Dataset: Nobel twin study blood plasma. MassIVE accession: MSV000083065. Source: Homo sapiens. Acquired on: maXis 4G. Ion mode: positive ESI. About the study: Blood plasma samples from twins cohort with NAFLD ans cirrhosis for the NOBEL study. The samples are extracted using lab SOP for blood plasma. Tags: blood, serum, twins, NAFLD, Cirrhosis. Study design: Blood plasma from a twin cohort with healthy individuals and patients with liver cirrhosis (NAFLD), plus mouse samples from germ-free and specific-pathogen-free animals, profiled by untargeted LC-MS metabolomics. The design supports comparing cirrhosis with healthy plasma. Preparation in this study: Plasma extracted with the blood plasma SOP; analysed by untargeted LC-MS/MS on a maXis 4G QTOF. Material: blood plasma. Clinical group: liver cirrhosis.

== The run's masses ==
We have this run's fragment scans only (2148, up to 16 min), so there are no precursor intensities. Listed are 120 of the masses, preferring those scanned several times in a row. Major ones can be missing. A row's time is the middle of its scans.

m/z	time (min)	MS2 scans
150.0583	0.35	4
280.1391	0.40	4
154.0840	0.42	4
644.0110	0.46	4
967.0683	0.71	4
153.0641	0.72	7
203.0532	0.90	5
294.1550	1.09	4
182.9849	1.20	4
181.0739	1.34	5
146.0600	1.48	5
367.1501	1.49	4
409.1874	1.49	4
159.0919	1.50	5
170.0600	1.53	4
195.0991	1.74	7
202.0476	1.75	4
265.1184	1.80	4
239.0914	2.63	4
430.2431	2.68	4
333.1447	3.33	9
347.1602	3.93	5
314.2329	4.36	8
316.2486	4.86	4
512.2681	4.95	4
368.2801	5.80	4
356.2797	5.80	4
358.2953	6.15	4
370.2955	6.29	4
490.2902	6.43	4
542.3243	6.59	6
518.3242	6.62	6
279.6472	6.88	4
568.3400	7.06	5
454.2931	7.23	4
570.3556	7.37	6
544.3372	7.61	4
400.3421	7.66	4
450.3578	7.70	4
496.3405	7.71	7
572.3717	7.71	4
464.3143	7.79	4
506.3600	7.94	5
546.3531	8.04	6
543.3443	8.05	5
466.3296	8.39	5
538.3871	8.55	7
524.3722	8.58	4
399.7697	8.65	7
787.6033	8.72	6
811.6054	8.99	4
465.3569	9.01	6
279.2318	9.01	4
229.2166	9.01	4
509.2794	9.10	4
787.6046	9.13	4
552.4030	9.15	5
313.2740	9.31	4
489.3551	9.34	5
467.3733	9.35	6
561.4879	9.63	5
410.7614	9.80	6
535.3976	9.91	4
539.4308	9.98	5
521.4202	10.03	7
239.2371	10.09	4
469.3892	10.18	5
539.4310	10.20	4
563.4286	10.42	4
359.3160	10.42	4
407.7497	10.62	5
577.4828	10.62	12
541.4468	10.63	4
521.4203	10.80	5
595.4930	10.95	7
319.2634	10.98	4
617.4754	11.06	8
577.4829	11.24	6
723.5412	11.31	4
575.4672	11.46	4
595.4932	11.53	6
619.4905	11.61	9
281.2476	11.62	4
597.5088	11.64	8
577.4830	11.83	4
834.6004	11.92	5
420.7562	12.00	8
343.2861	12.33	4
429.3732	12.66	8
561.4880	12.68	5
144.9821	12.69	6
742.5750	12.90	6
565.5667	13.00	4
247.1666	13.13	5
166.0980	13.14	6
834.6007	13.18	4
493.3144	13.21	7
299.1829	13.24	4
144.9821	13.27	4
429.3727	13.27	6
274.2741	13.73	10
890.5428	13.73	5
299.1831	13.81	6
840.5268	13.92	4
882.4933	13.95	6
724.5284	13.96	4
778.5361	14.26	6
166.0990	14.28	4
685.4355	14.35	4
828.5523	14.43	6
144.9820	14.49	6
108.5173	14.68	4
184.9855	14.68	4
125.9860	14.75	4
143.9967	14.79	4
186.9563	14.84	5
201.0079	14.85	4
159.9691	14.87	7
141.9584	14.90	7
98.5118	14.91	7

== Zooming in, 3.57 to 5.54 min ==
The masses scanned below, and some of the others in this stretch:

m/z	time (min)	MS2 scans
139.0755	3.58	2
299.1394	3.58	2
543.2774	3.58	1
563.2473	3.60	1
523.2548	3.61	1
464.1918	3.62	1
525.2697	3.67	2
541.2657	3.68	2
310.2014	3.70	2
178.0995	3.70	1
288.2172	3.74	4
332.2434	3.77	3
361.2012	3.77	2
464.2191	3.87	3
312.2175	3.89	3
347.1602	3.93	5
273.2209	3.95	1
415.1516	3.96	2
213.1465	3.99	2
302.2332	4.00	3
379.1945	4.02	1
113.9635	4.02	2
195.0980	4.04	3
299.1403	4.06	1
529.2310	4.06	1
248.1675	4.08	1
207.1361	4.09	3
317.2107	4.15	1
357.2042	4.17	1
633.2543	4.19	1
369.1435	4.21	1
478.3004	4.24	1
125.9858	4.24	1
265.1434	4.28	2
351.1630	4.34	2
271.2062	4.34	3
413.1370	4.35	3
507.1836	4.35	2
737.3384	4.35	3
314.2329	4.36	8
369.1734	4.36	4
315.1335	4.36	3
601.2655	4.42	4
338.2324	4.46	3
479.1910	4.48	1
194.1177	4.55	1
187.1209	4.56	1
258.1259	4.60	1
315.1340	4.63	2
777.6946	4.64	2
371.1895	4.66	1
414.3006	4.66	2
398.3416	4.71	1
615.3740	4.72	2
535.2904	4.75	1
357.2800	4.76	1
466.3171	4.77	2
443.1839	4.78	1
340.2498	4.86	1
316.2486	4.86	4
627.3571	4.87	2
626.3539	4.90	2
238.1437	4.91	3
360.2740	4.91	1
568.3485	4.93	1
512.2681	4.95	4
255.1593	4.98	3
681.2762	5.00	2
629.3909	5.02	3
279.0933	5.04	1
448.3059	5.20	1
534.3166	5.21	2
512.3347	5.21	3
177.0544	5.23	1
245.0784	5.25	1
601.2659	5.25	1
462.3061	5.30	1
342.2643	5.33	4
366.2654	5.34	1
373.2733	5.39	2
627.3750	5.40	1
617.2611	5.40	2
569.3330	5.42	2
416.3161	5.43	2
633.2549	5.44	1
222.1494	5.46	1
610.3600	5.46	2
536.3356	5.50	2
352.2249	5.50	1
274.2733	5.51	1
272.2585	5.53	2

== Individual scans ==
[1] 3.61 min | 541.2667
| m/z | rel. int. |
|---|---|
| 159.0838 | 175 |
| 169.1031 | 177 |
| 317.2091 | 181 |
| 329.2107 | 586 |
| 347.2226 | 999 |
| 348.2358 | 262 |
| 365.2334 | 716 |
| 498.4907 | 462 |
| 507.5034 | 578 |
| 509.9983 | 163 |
Best ion formula, uncertain: C27H41O11+. A better scan would help confirm this.

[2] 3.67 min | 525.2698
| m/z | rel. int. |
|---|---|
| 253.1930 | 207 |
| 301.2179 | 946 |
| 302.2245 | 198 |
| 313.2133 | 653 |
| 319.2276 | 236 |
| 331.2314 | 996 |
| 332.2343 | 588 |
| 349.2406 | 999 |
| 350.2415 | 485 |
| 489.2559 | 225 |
Composition C27H41O10+; not identified further. A better scan would help confirm this.

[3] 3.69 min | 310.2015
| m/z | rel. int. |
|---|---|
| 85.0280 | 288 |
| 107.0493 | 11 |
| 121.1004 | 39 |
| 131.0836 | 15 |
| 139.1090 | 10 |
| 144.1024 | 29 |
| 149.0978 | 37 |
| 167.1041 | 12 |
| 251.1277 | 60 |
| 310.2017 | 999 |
Lipid: CAR 10:3 (C17H27NO4, [M+H]+).
Assigned peaks:
m/z 310.2017 C17H28NO4+ precursor
m/z 251.1277 C14H19O4+ (C3H9N lost)
m/z 144.1024 C7H14NO2+
m/z 121.1004 C9H13+
m/z 85.0280 C4H5O2+

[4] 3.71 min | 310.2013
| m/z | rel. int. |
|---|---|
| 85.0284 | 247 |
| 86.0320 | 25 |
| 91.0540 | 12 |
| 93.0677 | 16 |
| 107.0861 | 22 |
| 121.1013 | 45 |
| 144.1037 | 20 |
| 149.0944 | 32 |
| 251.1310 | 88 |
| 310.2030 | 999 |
Fragments with one fitting formula: 121.1013 C9H13+, 91.0540 C7H7+, 85.0284 C4H5O2+.

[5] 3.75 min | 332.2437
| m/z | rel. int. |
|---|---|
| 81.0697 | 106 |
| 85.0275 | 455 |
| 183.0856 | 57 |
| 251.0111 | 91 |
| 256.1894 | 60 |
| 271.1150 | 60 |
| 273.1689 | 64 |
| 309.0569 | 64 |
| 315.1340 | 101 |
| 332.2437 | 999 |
Best ion formula, uncertain: C17H34NO5+.

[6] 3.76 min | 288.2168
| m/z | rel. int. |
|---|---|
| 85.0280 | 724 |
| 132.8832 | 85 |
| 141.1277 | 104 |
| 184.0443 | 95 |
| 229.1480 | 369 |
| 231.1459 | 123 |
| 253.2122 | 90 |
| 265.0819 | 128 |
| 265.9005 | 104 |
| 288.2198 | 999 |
Fragments with one fitting formula: 141.1277 C9H17O+, 85.0280 C4H5O2+.

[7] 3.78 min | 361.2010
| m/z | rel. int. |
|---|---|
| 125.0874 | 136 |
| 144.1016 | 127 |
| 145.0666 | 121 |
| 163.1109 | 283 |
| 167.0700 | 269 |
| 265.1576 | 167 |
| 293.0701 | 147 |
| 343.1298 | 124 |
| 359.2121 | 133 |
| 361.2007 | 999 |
Composition C21H29O5+; not identified further.

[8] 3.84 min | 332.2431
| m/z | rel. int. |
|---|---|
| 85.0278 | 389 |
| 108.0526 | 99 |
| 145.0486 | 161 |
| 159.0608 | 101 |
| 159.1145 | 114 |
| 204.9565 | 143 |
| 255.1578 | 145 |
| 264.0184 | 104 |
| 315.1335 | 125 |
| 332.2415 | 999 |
Best ion formula, uncertain: C17H34NO5+.

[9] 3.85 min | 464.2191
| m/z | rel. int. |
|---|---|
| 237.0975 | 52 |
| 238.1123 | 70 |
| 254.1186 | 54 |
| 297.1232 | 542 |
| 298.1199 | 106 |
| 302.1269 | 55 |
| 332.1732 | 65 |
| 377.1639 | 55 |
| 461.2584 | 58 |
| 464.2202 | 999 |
Best ion formula, uncertain: C26H30N3O5+. A better scan would help confirm this.
Assigned peaks:
m/z 464.2202 C26H30N3O5+ precursor
m/z 332.1732 C18H24N2O4+•
m/z 302.1269 C16H18N2O4+•
m/z 298.1199 C18H18O4+•
m/z 297.1232 C17H17N2O3+

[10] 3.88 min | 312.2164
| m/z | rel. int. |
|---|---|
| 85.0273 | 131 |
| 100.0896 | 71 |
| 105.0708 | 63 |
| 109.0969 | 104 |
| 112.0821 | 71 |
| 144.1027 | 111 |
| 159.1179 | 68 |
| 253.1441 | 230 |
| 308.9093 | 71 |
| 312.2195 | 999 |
acylcarnitine; CAR 10:2; C17H29NO4; [M+H]+.
Assigned peaks:
m/z 312.2195 C17H30NO4+ precursor
m/z 253.1441 C14H21O4+ (C3H9N lost)
m/z 144.1027 C7H14NO2+

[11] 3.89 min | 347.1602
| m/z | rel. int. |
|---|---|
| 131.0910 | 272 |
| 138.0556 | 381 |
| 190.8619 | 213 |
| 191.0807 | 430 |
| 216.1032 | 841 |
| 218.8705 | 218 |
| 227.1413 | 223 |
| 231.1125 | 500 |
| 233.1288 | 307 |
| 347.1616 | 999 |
Composition C18H23N2O5+; not identified further. A better scan would help confirm this.

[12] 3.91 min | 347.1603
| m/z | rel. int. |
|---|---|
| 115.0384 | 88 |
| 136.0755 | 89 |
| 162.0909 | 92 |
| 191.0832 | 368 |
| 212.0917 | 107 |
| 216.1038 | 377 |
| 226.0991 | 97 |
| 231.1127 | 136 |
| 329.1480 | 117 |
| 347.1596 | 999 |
Best ion formula, uncertain: C18H23N2O5+. A better scan would help confirm this.

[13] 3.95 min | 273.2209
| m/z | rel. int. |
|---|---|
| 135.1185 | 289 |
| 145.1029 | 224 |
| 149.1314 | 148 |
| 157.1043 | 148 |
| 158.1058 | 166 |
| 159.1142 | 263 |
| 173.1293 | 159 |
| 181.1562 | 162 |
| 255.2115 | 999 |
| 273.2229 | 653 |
Unknown.

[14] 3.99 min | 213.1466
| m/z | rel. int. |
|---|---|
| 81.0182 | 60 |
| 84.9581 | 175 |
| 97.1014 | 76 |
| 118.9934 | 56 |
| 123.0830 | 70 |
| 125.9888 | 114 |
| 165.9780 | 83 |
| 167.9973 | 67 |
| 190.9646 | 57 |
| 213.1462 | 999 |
Unknown.

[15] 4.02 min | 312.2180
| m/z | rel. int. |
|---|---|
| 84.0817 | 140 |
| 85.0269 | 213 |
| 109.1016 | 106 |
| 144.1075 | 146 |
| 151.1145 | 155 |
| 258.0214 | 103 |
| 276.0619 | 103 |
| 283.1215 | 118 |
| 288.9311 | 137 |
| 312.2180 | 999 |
Best ion formula, uncertain: C17H30NO4+. A better scan would help confirm this.

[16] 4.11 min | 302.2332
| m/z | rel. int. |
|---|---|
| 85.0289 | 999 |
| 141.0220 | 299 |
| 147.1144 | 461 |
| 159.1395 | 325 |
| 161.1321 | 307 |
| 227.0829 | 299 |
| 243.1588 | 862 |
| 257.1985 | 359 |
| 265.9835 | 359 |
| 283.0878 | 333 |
Precursor loses C3H9N to 243.1588. Fragments with one fitting formula: 85.0289 C4H5O2+.

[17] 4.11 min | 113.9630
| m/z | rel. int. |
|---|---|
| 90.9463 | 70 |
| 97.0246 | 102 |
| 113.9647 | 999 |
Likely inorganic or metal-containing ion. A better scan would help confirm this.

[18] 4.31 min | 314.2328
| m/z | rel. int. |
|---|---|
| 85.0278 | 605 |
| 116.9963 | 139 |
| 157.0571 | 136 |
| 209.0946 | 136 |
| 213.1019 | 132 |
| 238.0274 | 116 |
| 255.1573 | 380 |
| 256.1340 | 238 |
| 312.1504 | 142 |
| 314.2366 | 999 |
acylcarnitine; CAR 10:1; C17H31NO4; [M+H]+.
Assigned peaks:
m/z 85.0278 C4H5O2+

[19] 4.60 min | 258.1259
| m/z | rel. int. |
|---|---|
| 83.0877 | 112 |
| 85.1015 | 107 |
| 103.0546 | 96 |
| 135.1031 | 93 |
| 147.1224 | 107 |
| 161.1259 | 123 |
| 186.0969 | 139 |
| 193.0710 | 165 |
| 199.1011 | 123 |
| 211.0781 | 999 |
Fragments with one fitting formula: 103.0546 C8H7+, 85.1015 C6H13+.

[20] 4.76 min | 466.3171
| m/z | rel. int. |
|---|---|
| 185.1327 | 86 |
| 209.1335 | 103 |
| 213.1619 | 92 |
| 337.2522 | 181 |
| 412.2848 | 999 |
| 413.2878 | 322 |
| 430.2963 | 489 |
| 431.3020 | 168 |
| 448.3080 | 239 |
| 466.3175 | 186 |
glycocholic acid, C26H43NO6, [M+H]+, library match (level 2). SMILES C1CC2(C)C(CC1O)CC(O)C1C2CC(O)C2(C)C(C(C)CCC(=O)NCC(=O)O)CCC12. Compound class: Lipids and lipid-like molecules > Steroids and steroid derivatives.
Assigned peaks:
m/z 466.3175 C26H44NO6+ precursor
m/z 430.2963 C26H40NO4+ (2 H2O lost)
m/z 412.2848 C26H38NO3+ (3 H2O lost)
m/z 337.2522 C24H33O+
m/z 185.1327 C14H17+

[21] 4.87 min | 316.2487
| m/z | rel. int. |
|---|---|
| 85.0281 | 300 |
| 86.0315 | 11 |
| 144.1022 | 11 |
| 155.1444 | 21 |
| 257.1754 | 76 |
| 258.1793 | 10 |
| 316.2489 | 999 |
Fragments are those of a acylcarnitine. Mass fits CAR 10:0, C17H33NO4, as [M+H]+.
Assigned peaks:
m/z 316.2489 C17H34NO4+ precursor
m/z 257.1754 C14H25O4+ (C3H9N lost)
m/z 85.0281 C4H5O2+

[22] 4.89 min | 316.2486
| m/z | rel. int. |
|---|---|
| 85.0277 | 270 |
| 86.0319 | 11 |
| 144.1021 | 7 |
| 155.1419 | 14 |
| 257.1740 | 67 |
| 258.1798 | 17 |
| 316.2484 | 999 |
Lipid: CAR 10:0 (C17H33NO4, [M+H]+).
Assigned peaks:
m/z 316.2484 C17H34NO4+ precursor
m/z 257.1740 C14H25O4+ (C3H9N lost)
m/z 155.1419 C10H19O+
m/z 85.0277 C4H5O2+

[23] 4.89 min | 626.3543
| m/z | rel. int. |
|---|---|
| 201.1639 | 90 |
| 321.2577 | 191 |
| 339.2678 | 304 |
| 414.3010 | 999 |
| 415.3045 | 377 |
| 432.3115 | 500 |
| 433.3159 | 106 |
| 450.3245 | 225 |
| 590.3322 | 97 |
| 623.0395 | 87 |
Ion C32H52NO11+, likely [M+H]+ of C32H51NO11; structure open. Class: Steroids and steroid derivatives.
Assigned peaks:
m/z 590.3322 C32H48NO9+ (2 H2O lost)
m/z 432.3115 C26H42NO4+
m/z 414.3010 C26H40NO3+
m/z 339.2678 C24H35O+
m/z 321.2577 C24H33+
m/z 201.1639 C15H21+
Structure candidates for C32H51NO11 [M+H]+, most likely first:
Glycochenodeoxycholic acid 3-glucuronide, CC(CCC(=O)NCC(=O)O)C1CCC2C3C(O)CC4CC(OC5OC(C(=O)O)C(O)C(O)C5O)CCC4(C)C3CCC12C (0.14)
CC(CCC(=O)NCC(=O)O)C1CCC2C3CCC4CC(OC5OC(C(=O)O)C(O)C(O)C5O)CCC4(C)C3CC(O)C12C (in silico) (0.08)
not listed (0.78)

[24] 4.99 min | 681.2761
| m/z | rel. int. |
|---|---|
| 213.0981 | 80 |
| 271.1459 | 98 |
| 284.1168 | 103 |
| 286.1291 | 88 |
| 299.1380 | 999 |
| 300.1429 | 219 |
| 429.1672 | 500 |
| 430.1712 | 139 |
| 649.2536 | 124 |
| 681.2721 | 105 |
C33H36F3N8O5+ fits the precursor's mass; [M+H]+ of C33H35F3N8O5. Structure not assigned.
Assigned peaks:
m/z 681.2721 C33H36F3N8O5+ precursor
m/z 286.1291 C14H16N5O2+

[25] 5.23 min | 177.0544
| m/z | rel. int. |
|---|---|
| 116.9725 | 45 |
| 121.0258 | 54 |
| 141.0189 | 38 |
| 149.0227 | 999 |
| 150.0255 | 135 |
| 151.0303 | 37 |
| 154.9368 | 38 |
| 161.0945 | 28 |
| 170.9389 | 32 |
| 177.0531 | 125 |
Composition C10H9O3+; not identified further. A better scan would help confirm this.
Assigned peaks:
m/z 177.0531 C10H9O3+ precursor
m/z 149.0227 C8H5O3+ (C2H4 lost)
Structure candidates for C10H10O4 [M+H-H2O]+, most likely first:
Monoethyl phthalate, CCOC(=O)c1ccccc1C(=O)O (0.32)
not listed (0.68)

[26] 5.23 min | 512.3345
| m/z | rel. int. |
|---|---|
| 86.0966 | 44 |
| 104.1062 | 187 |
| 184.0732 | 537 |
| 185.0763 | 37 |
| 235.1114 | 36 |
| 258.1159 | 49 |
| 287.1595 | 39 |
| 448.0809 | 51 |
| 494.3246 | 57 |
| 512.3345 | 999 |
Ion C24H51NO8P+, likely [M+H]+ of C24H50NO8P; structure open. Class: Glycerophospholipids.
Assigned peaks:
m/z 512.3345 C24H51NO8P+ precursor
m/z 494.3246 C24H49NO7P+ (H2O lost)
m/z 235.1114 C17H15O+
m/z 184.0732 C5H15NO4P+
m/z 104.1062 C5H14NO+
m/z 86.0966 C5H12N+

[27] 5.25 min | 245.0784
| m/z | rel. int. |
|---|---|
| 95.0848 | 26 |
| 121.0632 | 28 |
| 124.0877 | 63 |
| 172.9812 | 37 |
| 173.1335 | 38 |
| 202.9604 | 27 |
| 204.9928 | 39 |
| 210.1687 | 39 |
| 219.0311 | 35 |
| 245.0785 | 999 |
Composition C12H14NaO4+; not identified further. This ion alone may not settle the call.

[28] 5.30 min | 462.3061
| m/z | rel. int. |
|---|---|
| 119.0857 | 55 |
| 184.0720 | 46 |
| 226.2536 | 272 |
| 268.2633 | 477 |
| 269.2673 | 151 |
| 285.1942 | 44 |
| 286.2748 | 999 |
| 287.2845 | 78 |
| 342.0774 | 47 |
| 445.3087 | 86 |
Precursor loses C6H8O6 to 286.2748. Formula candidates: C23H44NO8+, score 0.81. The first would be C23H43NO8 as [M+H]+. If C23H44NO8+: peaks explained: 286.2748 C17H36NO2+, 268.2633 C17H34NO+, 226.2536 C15H32N+, 119.0857 C9H11+.

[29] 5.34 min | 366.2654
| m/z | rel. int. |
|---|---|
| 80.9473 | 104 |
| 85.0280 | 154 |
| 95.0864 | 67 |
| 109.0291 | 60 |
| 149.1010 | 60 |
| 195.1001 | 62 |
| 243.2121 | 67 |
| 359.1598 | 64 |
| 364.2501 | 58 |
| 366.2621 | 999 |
Best ion formula, uncertain: C21H36NO4+. A better scan would help confirm this.

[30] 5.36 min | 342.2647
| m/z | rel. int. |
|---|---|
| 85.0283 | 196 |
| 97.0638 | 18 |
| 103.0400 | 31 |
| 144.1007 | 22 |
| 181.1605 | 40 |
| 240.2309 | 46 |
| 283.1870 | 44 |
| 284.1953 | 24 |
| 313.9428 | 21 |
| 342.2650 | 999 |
Composition C19H36NO4+; not identified further. A better scan would help confirm this.
Assigned peaks:
m/z 342.2650 C19H36NO4+ precursor
m/z 144.1007 C7H14NO2+
m/z 97.0638 C6H9O+
m/z 85.0283 C4H5O2+

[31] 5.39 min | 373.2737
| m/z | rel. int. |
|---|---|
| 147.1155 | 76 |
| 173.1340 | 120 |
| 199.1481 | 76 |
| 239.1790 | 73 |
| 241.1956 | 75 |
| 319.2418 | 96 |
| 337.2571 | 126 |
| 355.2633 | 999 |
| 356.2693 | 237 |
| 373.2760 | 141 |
Composition C24H37O3+; not identified further. Class: Steroids and steroid derivatives.
Assigned peaks:
m/z 373.2760 C24H37O3+ precursor
m/z 355.2633 C24H35O2+ (H2O lost)
m/z 319.2418 C24H31+ (3 H2O lost)
m/z 241.1956 C18H25+
m/z 239.1790 C18H23+
m/z 199.1481 C15H19+

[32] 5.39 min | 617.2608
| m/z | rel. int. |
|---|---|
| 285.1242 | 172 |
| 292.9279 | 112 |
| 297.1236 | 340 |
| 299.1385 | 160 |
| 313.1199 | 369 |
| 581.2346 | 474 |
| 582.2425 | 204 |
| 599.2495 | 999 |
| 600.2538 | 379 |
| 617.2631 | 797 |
Best ion formula, uncertain: C33H37N4O8+. A better scan would help confirm this.
Assigned peaks:
m/z 617.2631 C33H37N4O8+ precursor
m/z 599.2495 C33H35N4O7+ (H2O lost)
m/z 313.1199 C20H15N3O+•
m/z 299.1385 C17H19N2O3+
m/z 297.1236 C17H17N2O3+

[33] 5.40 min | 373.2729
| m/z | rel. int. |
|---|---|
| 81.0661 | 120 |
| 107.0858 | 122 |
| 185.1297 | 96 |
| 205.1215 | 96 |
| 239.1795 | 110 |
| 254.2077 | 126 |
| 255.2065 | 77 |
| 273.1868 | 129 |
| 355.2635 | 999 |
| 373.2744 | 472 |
Best ion formula, uncertain: C24H37O3+. Class: Steroids and steroid derivatives.
Assigned peaks:
m/z 373.2744 C24H37O3+ precursor
m/z 355.2635 C24H35O2+ (H2O lost)
m/z 239.1795 C18H23+
m/z 205.1215 C13H17O2+
m/z 107.0858 C8H11+

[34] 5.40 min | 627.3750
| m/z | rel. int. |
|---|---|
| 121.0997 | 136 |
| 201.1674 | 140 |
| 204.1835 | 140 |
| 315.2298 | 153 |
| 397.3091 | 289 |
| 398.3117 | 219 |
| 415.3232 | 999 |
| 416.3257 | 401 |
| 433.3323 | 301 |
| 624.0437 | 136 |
Best ion formula, uncertain: C33H55O11+. A better scan would help confirm this.

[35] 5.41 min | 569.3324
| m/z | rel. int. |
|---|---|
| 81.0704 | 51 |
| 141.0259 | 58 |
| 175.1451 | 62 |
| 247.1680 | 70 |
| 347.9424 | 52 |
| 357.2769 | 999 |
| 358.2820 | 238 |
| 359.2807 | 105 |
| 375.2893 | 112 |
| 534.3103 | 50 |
Composition C30H49O10+; not identified further.

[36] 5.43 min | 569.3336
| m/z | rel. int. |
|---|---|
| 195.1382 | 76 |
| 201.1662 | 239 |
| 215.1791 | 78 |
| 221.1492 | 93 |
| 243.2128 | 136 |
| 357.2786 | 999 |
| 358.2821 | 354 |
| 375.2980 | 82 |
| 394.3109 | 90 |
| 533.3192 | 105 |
Composition C30H49O10+; not identified further. Class: Steroids and steroid derivatives.
Assigned peaks:
m/z 357.2786 C24H37O2+
m/z 215.1791 C16H23+
m/z 195.1382 C12H19O2+

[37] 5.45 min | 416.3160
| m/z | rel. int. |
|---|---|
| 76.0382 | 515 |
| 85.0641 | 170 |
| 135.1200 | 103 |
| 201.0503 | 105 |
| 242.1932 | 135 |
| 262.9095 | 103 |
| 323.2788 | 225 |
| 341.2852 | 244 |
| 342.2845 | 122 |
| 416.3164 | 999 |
Best ion formula, uncertain: C26H42NO3+.

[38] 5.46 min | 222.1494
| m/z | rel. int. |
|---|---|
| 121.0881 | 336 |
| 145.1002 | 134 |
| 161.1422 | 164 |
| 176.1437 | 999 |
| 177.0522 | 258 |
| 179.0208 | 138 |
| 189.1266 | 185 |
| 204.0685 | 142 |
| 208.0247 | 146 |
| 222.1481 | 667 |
Best ion formula, uncertain: C13H20NO2+.

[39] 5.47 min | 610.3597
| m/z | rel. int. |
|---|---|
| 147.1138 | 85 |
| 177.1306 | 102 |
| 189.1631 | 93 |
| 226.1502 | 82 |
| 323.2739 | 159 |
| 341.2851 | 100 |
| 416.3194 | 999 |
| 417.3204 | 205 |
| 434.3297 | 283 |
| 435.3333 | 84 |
Best ion formula, uncertain: C32H52NO10+.

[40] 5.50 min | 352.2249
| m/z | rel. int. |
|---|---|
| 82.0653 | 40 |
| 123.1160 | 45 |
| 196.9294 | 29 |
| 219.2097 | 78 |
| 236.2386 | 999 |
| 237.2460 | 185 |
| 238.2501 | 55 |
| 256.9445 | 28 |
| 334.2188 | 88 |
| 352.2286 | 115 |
Composition C16H35NO5P+; not identified further. A better scan would help confirm this. Some main peaks are unassigned, so the spectrum may be mixed.

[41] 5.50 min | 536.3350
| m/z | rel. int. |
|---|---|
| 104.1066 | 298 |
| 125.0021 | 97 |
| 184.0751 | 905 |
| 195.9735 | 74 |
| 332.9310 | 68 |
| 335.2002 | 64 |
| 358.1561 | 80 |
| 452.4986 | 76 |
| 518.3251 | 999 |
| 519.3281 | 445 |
Composition C26H51NO8P+; not identified further. A better scan would help confirm this.
Assigned peaks:
m/z 518.3251 C26H49NO7P+ (H2O lost)
m/z 184.0751 C12H10NO+
m/z 104.1066 C5H14NO+

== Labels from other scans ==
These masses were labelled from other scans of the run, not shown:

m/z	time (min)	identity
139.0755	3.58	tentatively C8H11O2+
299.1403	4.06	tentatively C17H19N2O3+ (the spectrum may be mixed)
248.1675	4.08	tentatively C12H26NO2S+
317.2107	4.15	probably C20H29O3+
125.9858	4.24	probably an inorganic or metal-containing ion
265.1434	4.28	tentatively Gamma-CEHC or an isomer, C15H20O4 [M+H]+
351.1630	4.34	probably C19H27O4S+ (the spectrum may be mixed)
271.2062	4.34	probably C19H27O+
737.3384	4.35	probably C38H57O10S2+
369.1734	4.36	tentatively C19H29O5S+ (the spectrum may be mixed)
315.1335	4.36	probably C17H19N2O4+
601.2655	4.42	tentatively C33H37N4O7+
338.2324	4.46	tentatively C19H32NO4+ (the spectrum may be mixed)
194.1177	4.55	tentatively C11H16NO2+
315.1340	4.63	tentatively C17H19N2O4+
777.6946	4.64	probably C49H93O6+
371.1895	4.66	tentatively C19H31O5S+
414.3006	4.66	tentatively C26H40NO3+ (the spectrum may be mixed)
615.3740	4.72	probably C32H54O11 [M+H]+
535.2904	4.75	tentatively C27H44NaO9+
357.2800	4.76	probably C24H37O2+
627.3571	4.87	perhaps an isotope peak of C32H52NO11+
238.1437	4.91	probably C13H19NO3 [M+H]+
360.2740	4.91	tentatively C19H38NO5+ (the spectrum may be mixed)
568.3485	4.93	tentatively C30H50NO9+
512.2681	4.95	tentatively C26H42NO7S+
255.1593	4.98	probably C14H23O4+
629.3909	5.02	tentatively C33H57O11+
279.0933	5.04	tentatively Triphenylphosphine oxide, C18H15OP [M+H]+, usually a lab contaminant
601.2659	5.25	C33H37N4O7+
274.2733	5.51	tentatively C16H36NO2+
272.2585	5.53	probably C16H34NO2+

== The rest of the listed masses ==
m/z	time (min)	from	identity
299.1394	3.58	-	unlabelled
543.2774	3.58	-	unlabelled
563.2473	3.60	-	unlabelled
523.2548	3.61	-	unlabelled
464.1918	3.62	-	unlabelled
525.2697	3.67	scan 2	probably C27H41O10+
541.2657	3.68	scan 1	tentatively C27H41O11+
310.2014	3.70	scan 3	CAR 10:3, C17H27NO4 [M+H]+
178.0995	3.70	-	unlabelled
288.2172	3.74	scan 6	unlabelled
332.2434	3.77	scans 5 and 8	tentatively C17H34NO5+
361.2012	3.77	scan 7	probably C21H29O5+
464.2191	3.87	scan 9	tentatively C26H30N3O5+
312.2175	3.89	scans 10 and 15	CAR 10:2, C17H29NO4 [M+H]+
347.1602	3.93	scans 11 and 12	probably C18H23N2O5+
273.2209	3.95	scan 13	unlabelled
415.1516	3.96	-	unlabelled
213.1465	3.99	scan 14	unlabelled
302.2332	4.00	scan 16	unlabelled
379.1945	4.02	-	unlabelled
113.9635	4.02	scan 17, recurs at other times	probably an inorganic or metal-containing ion (perhaps background, or a peak's tail)
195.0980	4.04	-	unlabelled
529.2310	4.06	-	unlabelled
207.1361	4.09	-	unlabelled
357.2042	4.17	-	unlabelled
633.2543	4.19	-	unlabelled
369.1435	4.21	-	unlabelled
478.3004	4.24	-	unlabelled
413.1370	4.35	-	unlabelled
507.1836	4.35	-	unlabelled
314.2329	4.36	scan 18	CAR 10:1, C17H31NO4 [M+H]+
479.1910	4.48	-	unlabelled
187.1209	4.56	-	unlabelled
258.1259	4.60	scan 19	unlabelled
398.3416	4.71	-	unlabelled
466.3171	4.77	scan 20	putatively glycocholic acid, C26H43NO6 [M+H]+
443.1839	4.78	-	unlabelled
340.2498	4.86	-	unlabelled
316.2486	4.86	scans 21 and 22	CAR 10:0, C17H33NO4 [M+H]+
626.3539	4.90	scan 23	probably C32H51NO11 [M+H]+
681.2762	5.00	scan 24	probably C33H35F3N8O5 [M+H]+
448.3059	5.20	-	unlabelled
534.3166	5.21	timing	probably [M+Na]+ of the molecule that gives 512.3347 (C24H50NO8P)
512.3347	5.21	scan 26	probably C24H50NO8P [M+H]+
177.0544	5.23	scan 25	probably C10H9O3+
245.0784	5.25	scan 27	probably C12H14NaO4+
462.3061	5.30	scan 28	unlabelled
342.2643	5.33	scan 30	probably C19H36NO4+
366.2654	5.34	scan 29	tentatively C21H36NO4+
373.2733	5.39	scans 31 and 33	C24H37O3+
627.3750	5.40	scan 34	tentatively C33H55O11+
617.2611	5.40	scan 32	tentatively C33H37N4O8+
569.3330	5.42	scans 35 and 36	probably C30H49O10+
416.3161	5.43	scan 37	tentatively C26H42NO3+
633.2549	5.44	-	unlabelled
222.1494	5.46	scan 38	tentatively C13H20NO2+
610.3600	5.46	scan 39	tentatively C32H52NO10+
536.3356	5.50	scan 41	probably C26H51NO8P+
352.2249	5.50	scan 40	probably C16H35NO5P+ (the spectrum may be mixed)

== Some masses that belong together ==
- At 5.21 min, 2 masses probably come from one molecule, C24H50NO8P: 512.3347 [M+H]+ and 534.3166 [M+Na]+.